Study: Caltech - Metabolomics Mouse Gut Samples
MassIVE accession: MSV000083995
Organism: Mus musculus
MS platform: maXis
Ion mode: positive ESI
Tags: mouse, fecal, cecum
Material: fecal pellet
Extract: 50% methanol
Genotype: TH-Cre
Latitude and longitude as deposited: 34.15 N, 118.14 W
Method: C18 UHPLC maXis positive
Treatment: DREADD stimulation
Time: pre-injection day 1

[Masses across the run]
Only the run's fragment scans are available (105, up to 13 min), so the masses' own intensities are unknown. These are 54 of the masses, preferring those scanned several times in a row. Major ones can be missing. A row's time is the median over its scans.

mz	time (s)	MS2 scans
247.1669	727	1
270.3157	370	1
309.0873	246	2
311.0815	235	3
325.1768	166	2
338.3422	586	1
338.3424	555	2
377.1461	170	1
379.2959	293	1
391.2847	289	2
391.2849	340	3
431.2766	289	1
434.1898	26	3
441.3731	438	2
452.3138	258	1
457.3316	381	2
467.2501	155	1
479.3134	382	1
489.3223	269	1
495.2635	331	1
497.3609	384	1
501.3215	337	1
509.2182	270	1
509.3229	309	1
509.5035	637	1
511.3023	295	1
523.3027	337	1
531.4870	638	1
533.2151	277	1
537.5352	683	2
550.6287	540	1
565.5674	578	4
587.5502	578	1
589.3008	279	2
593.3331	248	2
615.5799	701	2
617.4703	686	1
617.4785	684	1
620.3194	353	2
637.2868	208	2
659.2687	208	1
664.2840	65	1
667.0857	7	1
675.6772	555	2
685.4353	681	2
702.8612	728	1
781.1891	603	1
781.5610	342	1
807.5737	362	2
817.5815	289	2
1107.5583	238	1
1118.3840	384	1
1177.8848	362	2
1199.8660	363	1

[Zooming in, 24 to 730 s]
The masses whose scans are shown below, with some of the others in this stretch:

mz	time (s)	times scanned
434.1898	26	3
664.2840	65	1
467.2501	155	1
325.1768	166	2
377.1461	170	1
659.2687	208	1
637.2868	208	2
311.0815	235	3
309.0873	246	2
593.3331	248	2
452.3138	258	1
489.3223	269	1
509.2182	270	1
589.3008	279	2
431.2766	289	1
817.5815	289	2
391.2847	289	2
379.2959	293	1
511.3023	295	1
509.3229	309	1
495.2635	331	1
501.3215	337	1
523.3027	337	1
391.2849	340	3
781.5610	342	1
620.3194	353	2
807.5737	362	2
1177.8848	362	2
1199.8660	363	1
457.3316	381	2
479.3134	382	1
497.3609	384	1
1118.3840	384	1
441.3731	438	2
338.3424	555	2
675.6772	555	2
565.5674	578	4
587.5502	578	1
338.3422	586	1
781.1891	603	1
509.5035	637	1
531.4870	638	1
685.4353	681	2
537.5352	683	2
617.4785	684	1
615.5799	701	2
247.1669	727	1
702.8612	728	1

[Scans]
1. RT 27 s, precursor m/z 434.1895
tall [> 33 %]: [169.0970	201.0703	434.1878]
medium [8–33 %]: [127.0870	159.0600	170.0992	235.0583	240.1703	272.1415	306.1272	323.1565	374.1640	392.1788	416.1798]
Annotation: Likely formula C17H31N5O4S2 ([M+H]+, ion C17H32N5O4S2+). Likely class: Carboxylic acids and derivatives.
Annotated peaks: 434.1878 precursor; 416.1798 C17H30N5O3S2+ loss of H2O; 392.1788 C15H30N5O3S2+ loss of C2H2O; 323.1565 C12H27N4O2S2+ loss of C5H5NO2; 306.1272 C15H20N3O2S+; 240.1703 C12H22N3O2+ loss of C5H10N2O2S2; 169.0970 C8H13N2O2+; 127.0870 C6H11N2O+

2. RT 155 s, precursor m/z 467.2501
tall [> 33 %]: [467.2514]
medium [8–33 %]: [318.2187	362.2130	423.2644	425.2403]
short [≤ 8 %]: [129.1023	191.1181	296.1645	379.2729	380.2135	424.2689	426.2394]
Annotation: The ion is C22H35N4O7+. A better scan would help confirm this.

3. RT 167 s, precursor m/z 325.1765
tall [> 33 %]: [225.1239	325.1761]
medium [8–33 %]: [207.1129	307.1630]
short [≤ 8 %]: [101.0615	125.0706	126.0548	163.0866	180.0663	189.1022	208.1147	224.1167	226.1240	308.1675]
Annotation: Likely formula C16H24N2O5 ([M+H]+, ion C16H25N2O5+). A better scan would help confirm this.
Chance of each structure for C16H24N2O5 [M+H]+: Z-DAP(BOC)-OL, CC(C)(C)OC(=O)NCC(CO)NC(=O)OCc1ccccc1 0.09; CC(C)(C)OC(=O)NC(CO)CNC(=O)OCc1ccccc1 0.06; something else 0.85
Annotated peaks: 325.1761 precursor; 225.1239 C11H17N2O3+ loss of C5H8O2; 207.1129 C11H15N2O2+ loss of C5H10O3; 189.1022 C11H13N2O+ loss of C5H12O4; 180.0663 C9H10NO3+ loss of C7H15NO2; 163.0866 C9H11N2O+ loss of C7H14O4; 126.0548 C6H8NO2+ loss of C10H17NO3; 125.0706 C6H9N2O+

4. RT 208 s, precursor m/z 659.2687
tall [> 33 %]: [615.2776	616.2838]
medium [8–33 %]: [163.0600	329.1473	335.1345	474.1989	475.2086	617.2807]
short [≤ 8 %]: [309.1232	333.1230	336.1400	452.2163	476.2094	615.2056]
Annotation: Likely formula C33H40N4O9 ([M+Na]+, ion C33H40N4NaO9+). Another ion of the same compound would help confirm this.
Annotated peaks: 615.2776 C32H40N4NaO7+ loss of CO2; 474.1989 C25H29N3NaO5+ loss of C8H11NO4; 329.1473 C16H22N2NaO4+

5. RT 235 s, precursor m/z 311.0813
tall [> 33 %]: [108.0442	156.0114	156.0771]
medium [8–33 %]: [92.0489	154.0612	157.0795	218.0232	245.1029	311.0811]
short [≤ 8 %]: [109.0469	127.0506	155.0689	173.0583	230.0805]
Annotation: [M+H]+ of C12H14N4O4S, probably Sulfadimethoxine, COc1cc(NS(=O)(=O)c2ccc(N)cc2)nc(OC)n1. Likely class: Benzene and substituted derivatives.
Chance of each structure for C12H14N4O4S [M+H]+: Sulfadimethoxine, COc1cc(NS(=O)(=O)c2ccc(N)cc2)nc(OC)n1 0.79; sulphamoprine, COc1cc(OC)nc(NS(=O)(=O)c2ccc(N)cc2)n1 0.09; Sulfadoxine, COc1ncnc(NS(=O)(=O)c2ccc(N)cc2)c1OC 0.05; something else 0.07
Annotated peaks: 311.0811 precursor; 245.1029 C12H13N4O2+ loss of H2O2S; 218.0232 C6H8N3O4S+ (*S(=O)(=O)Nc1cc(OC)nc(OC)n1); 156.0771 C6H10N3O2+ (*Nc1cc(OC)nc(OC)n1); 156.0114 C6H6NO2S+ (*S(=O)(=O)c1ccc(N)cc1); 154.0612 C6H8N3O2+ (*Nc1cc(OC)nc(OC)n1); 108.0442 C6H6NO+; 92.0489 C6H6N+ (*c1ccc(N)cc1)

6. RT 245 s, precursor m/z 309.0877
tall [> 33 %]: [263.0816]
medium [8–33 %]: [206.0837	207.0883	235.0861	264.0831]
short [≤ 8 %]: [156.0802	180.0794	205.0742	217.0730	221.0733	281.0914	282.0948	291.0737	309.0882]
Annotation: [M+H]+ of C17H12N2O4, probably Flazin, O=C(O)c1cc2c([nH]c3ccccc32)c(-c2ccc(CO)o2)n1.
Chance of each structure for C17H12N2O4 [M+H]+: Flazin, O=C(O)c1cc2c([nH]c3ccccc32)c(-c2ccc(CO)o2)n1 0.81; something else 0.19
Annotated peaks: 309.0882 precursor; 281.0914 C16H13N2O3+ loss of CO; 263.0816 C16H11N2O2+ loss of CH2O2; 235.0861 C15H11N2O+ loss of C2H2O3; 206.0837 C14H10N2+•

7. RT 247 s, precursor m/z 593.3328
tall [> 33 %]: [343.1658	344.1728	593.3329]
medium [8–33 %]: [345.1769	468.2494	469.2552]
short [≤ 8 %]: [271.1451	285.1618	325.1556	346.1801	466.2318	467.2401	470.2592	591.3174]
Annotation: Likely formula C33H44N4O6 ([M+H]+, ion C33H45N4O6+). Likely class: Tetrapyrroles and derivatives.
Chance of each structure for C33H44N4O6 [M+H]+: CCC1=C(C)C(=O)NC1CC1=NC(=Cc2[nH]c(CC3NC(=O)C(CC)C3C)c(C)c2CCC(=O)O)C(CCC(=O)O)=C1C (in silico) 0.12; CCC=C(C)C(Cc1[nH]c(C=C2N=C(CC3NC(=O)C(C)=C3CC)C(C)=C2CCC(=O)O)c(CCC(=O)O)c1C)NC=O 0.04; something else 0.84
Annotated peaks: 593.3329 precursor; 468.2494 C26H34N3O5+ loss of C7H11NO; 344.1728 C19H24N2O4+•; 343.1658 C19H23N2O4+

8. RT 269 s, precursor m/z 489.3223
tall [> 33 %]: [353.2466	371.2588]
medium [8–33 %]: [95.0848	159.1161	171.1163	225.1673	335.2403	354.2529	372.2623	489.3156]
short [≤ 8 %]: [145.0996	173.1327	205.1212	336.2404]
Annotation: Ion formula probably C29H45O6+. A better scan would help confirm this.
Chance of each structure for C29H44O6 [M+H]+: CC1(C)CCC2(C(=O)O)CCC3=C(CCC4C3(C)CCC3C4(C)CC(O)C(O)C3(C)C(=O)O)C2C1 0.18; something else 0.82
Annotated peaks: 489.3156 precursor; 371.2588 C24H35O3+ loss of C5H10O3; 353.2466 C24H33O2+ loss of C5H12O4; 173.1327 C13H17+; 171.1163 C13H15+; 159.1161 C12H15+; 95.0848 C7H11+

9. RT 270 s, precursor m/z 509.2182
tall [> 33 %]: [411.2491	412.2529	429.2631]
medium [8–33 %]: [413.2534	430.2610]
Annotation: Likely formula C24H38O8S ([M+Na]+, ion C24H38NaO8S+).

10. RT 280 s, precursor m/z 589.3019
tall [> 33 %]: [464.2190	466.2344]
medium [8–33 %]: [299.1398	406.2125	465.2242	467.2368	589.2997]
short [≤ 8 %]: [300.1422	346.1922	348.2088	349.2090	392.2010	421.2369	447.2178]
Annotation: Likely formula C33H40N4O6 ([M+H]+, ion C33H41N4O6+). Likely class: Tetrapyrroles and derivatives.
Chance of each structure for C33H40N4O6 [M+H]+: CC=C1C(=CC2=NC(=Cc3[nH]c(CC4NC(=O)C(CC)=C4C)c(C)c3CCC(=O)O)C(CCC(=O)O)=C2C)NC(=O)C1C (in silico) 0.13; something else 0.87
Annotated peaks: 589.2997 precursor; 466.2344 C26H32N3O5+ loss of C7H9NO; 465.2242 C26H31N3O5+•; 464.2190 C26H30N3O5+ loss of C7H11NO; 421.2369 C27H33O4+ loss of C6H8N4O2; 406.2125 C24H28N3O3+ loss of C9H13NO3; 392.2010 C28H26NO+ loss of C5H15N3O5; 346.1922 C22H24N3O+; 299.1398 C17H19N2O3+

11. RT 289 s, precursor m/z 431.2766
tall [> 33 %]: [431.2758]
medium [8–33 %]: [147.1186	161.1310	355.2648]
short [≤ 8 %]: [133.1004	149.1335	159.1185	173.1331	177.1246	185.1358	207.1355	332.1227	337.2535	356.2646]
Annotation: The ion is C24H40NaO5+.
Annotated peaks: 431.2758 precursor; 337.2535 C24H33O+; 207.1355 C11H20NaO2+; 177.1246 C10H18NaO+; 173.1331 C13H17+; 149.1335 C11H17+; 133.1004 C10H13+

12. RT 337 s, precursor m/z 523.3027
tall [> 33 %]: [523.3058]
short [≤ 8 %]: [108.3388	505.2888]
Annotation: The ion is C30H44NaO6+. Another ion of the same compound would help confirm this.

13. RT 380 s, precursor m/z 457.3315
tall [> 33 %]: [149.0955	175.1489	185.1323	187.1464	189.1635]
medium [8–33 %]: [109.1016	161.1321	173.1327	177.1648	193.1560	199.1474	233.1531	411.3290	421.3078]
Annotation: Likely formula C29H44O4 ([M+H]+, ion C29H45O4+).
Chance of each structure for C29H44O4 [M+H]+: 30-Norhederagenin, C=C1CCC2(C(=O)O)CCC3(C)C(=CCC4C5(C)CCC(O)C(C)(CO)C5CCC43C)C2C1 0.11; CC(C)=CCCC1=C2C(CC3(C)C2CC(O)C2C4(C)CCC(O)C(C)C4CCC23C)OC1=O 0.04; something else 0.85
Annotated peaks: 233.1531 C15H21O2+; 199.1474 C15H19+; 189.1635 C14H21+; 185.1323 C14H17+; 177.1648 C13H21+; 175.1489 C13H19+; 173.1327 C13H17+; 161.1321 C12H17+; 149.0955 C10H13O+; 109.1016 C8H13+

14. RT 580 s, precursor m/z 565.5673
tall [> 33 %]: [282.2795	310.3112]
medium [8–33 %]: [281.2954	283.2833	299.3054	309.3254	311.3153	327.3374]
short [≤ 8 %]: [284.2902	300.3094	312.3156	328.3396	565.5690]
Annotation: Likely N-[2-(hexadecanoylamino)ethyl]octadecanamide, CCCCCCCCCCCCCCCCCC(=O)NCCNC(=O)CCCCCCCCCCCCCCC or a close isomer (C36H72N2O2, [M+H]+). Likely class: Fatty Acyls.
Annotated peaks: 565.5690 precursor; 327.3374 C20H43N2O+; 310.3112 C20H40NO+; 309.3254 C20H41N2+; 299.3054 C18H39N2O+; 282.2795 C18H36NO+; 281.2954 C18H37N2+

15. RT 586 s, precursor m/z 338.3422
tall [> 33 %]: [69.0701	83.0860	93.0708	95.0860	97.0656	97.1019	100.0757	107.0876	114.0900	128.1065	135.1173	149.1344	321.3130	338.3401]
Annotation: Likely formula C22H43NO ([M+H]+, ion C22H44NO+). Likely class: Fatty Acyls.
Annotated peaks: 338.3401 precursor; 135.1173 C10H15+; 128.1065 C7H14NO+; 100.0757 C5H10NO+; 97.1019 C7H13+; 97.0656 C6H9O+; 95.0860 C7H11+; 93.0708 C7H9+; 83.0860 C6H11+; 69.0701 C5H9+

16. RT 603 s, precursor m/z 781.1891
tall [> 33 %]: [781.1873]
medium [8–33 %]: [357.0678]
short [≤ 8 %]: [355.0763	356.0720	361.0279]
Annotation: Reads as siloxane background ion. A better scan would help confirm this.

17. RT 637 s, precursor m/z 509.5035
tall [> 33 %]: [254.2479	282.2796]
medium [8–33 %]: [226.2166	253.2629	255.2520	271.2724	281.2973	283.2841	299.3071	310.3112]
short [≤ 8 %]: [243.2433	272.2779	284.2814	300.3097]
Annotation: [M+H]+ of C32H64N2O2; a weak lead is N-[2-(tetradecanoylamino)ethyl]hexadecanamide, CCCCCCCCCCCCCCCC(=O)NCCNC(=O)CCCCCCCCCCCCC or something close to it. Likely class: Fatty Acyls.
Annotated peaks: 310.3112 C20H40NO+ loss of C12H25NO; 282.2796 C18H36NO+; 254.2479 C16H32NO+; 243.2433 C14H31N2O+; 226.2166 C14H28NO+

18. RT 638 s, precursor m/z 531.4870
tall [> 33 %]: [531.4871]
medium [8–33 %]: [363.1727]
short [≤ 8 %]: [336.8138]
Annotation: Elutes with scan 17, and the two masses fit one molecule, C32H64N2O2, as [M+H]+ there and [M+Na]+ here. So this ion is probably C32H64N2NaO2+.

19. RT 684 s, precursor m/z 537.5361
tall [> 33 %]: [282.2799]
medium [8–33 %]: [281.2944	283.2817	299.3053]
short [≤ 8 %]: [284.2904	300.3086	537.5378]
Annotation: [M+H]+ of C34H68N2O2; a weak lead is N-[2-(hexadecanoylamino)ethyl]hexadecanamide, CCCCCCCCCCCCCCCC(=O)NCCNC(=O)CCCCCCCCCCCCCCC or something close to it. Likely class: Fatty Acyls.
Annotated peaks: 537.5378 precursor; 299.3053 C18H39N2O+; 282.2799 C18H36NO+; 281.2944 C18H37N2+

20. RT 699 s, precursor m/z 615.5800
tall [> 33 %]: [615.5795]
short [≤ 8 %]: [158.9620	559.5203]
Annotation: Reads as inorganic or metal-containing ion. A better scan would help confirm this.

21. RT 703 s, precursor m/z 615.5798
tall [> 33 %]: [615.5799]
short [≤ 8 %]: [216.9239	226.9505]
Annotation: Reads as inorganic or metal-containing ion. A better scan would help confirm this.

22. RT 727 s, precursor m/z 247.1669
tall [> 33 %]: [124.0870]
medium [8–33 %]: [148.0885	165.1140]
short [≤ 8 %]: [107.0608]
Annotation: Ion formula probably C12H19N6+.
Annotated peaks: 165.1140 C8H13N4+ loss of C4H6N2; 124.0870 C6H10N3+ loss of C6H9N3; 107.0608 C6H7N2+ loss of C6H12N4

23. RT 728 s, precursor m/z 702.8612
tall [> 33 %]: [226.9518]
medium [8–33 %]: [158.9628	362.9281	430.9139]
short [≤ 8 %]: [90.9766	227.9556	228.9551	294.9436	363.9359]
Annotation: Reads as salt cluster ion. A better scan would help confirm this.

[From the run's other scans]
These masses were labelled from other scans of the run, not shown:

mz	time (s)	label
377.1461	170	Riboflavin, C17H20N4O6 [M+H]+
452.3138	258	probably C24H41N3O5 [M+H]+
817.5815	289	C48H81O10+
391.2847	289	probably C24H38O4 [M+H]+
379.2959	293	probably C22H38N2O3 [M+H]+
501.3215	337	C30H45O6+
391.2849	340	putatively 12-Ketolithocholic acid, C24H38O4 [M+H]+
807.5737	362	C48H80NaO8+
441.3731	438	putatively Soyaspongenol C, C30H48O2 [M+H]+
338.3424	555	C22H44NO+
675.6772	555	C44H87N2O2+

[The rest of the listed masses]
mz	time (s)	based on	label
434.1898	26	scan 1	probably C17H31N5O4S2 [M+H]+
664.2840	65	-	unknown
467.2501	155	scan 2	probably C22H35N4O7+
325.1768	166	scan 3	probably C16H24N2O5 [M+H]+
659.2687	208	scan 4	probably C33H40N4O9 [M+Na]+
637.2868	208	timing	probably [M+H]+ of the molecule that gives 659.2687 (C33H40N4O9)
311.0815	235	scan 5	likely Sulfadimethoxine, C12H14N4O4S [M+H]+, often an added standard
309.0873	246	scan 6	likely Flazin, C17H12N2O4 [M+H]+
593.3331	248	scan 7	probably C33H44N4O6 [M+H]+
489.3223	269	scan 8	tentatively C29H45O6+
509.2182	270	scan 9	probably C24H38O8S [M+Na]+
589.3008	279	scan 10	probably C33H40N4O6 [M+H]+
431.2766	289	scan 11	C24H40NaO5+
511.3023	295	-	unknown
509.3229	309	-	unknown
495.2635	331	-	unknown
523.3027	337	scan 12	probably C30H44NaO6+
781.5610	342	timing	probably [2M+H]+ of the molecule that gives 391.2849 (putatively 12-Ketolithocholic acid)
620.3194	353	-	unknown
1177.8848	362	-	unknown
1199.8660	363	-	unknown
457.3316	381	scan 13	probably C29H44O4 [M+H]+
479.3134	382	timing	probably [M+Na]+ of the molecule that gives 457.3316 (C29H44O4)
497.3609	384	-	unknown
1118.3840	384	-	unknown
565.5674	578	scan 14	likely N-[2-(hexadecanoylamino)ethyl]octadecanamide or an isomer, C36H72N2O2 [M+H]+, usually a lab contaminant
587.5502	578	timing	probably [M+Na]+ of the molecule that gives 565.5674 (likely N-[2-(hexadecanoylamino)ethyl]octadecanamide or an isomer), usually a lab contaminant
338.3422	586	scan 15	probably C22H43NO [M+H]+
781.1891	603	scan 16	probably a siloxane background ion
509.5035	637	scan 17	tentatively N-[2-(tetradecanoylamino)ethyl]hexadecanamide or an isomer, C32H64N2O2 [M+H]+, usually a lab contaminant
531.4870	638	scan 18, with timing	probably [M+Na]+ of the molecule that gives 509.5035 (C32H64N2O2), usually a lab contaminant
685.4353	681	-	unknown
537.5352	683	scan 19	tentatively N-[2-(hexadecanoylamino)ethyl]hexadecanamide or an isomer, C34H68N2O2 [M+H]+, usually a lab contaminant
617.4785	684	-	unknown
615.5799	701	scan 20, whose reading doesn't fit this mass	unknown
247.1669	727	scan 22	tentatively C12H19N6+
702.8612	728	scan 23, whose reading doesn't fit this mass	unknown

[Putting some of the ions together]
- At 208 s, 2 masses probably come from one molecule, C33H40N4O9: 659.2687 [M+Na]+ and 637.2868 [M+H]+.
- At 340 s, 2 masses probably come from one molecule, putatively 12-Ketolithocholic acid (C24H38O4): 391.2849 [M+H]+ and 781.5610 [2M+H]+.
- At 381 s, 2 masses probably come from one molecule, C29H44O4: 457.3316 [M+H]+ and 479.3134 [M+Na]+.
- At 578 s, 2 masses probably come from one molecule, likely N-[2-(hexadecanoylamino)ethyl]octadecanamide or an isomer (C36H72N2O2), usually a lab contaminant: 565.5674 [M+H]+ and 587.5502 [M+Na]+.
- At 637 s, 2 masses probably come from one molecule, tentatively N-[2-(tetradecanoylamino)ethyl]hexadecanamide or an isomer (C32H64N2O2), usually a lab contaminant: 509.5035 [M+H]+ and 531.4870 [M+Na]+.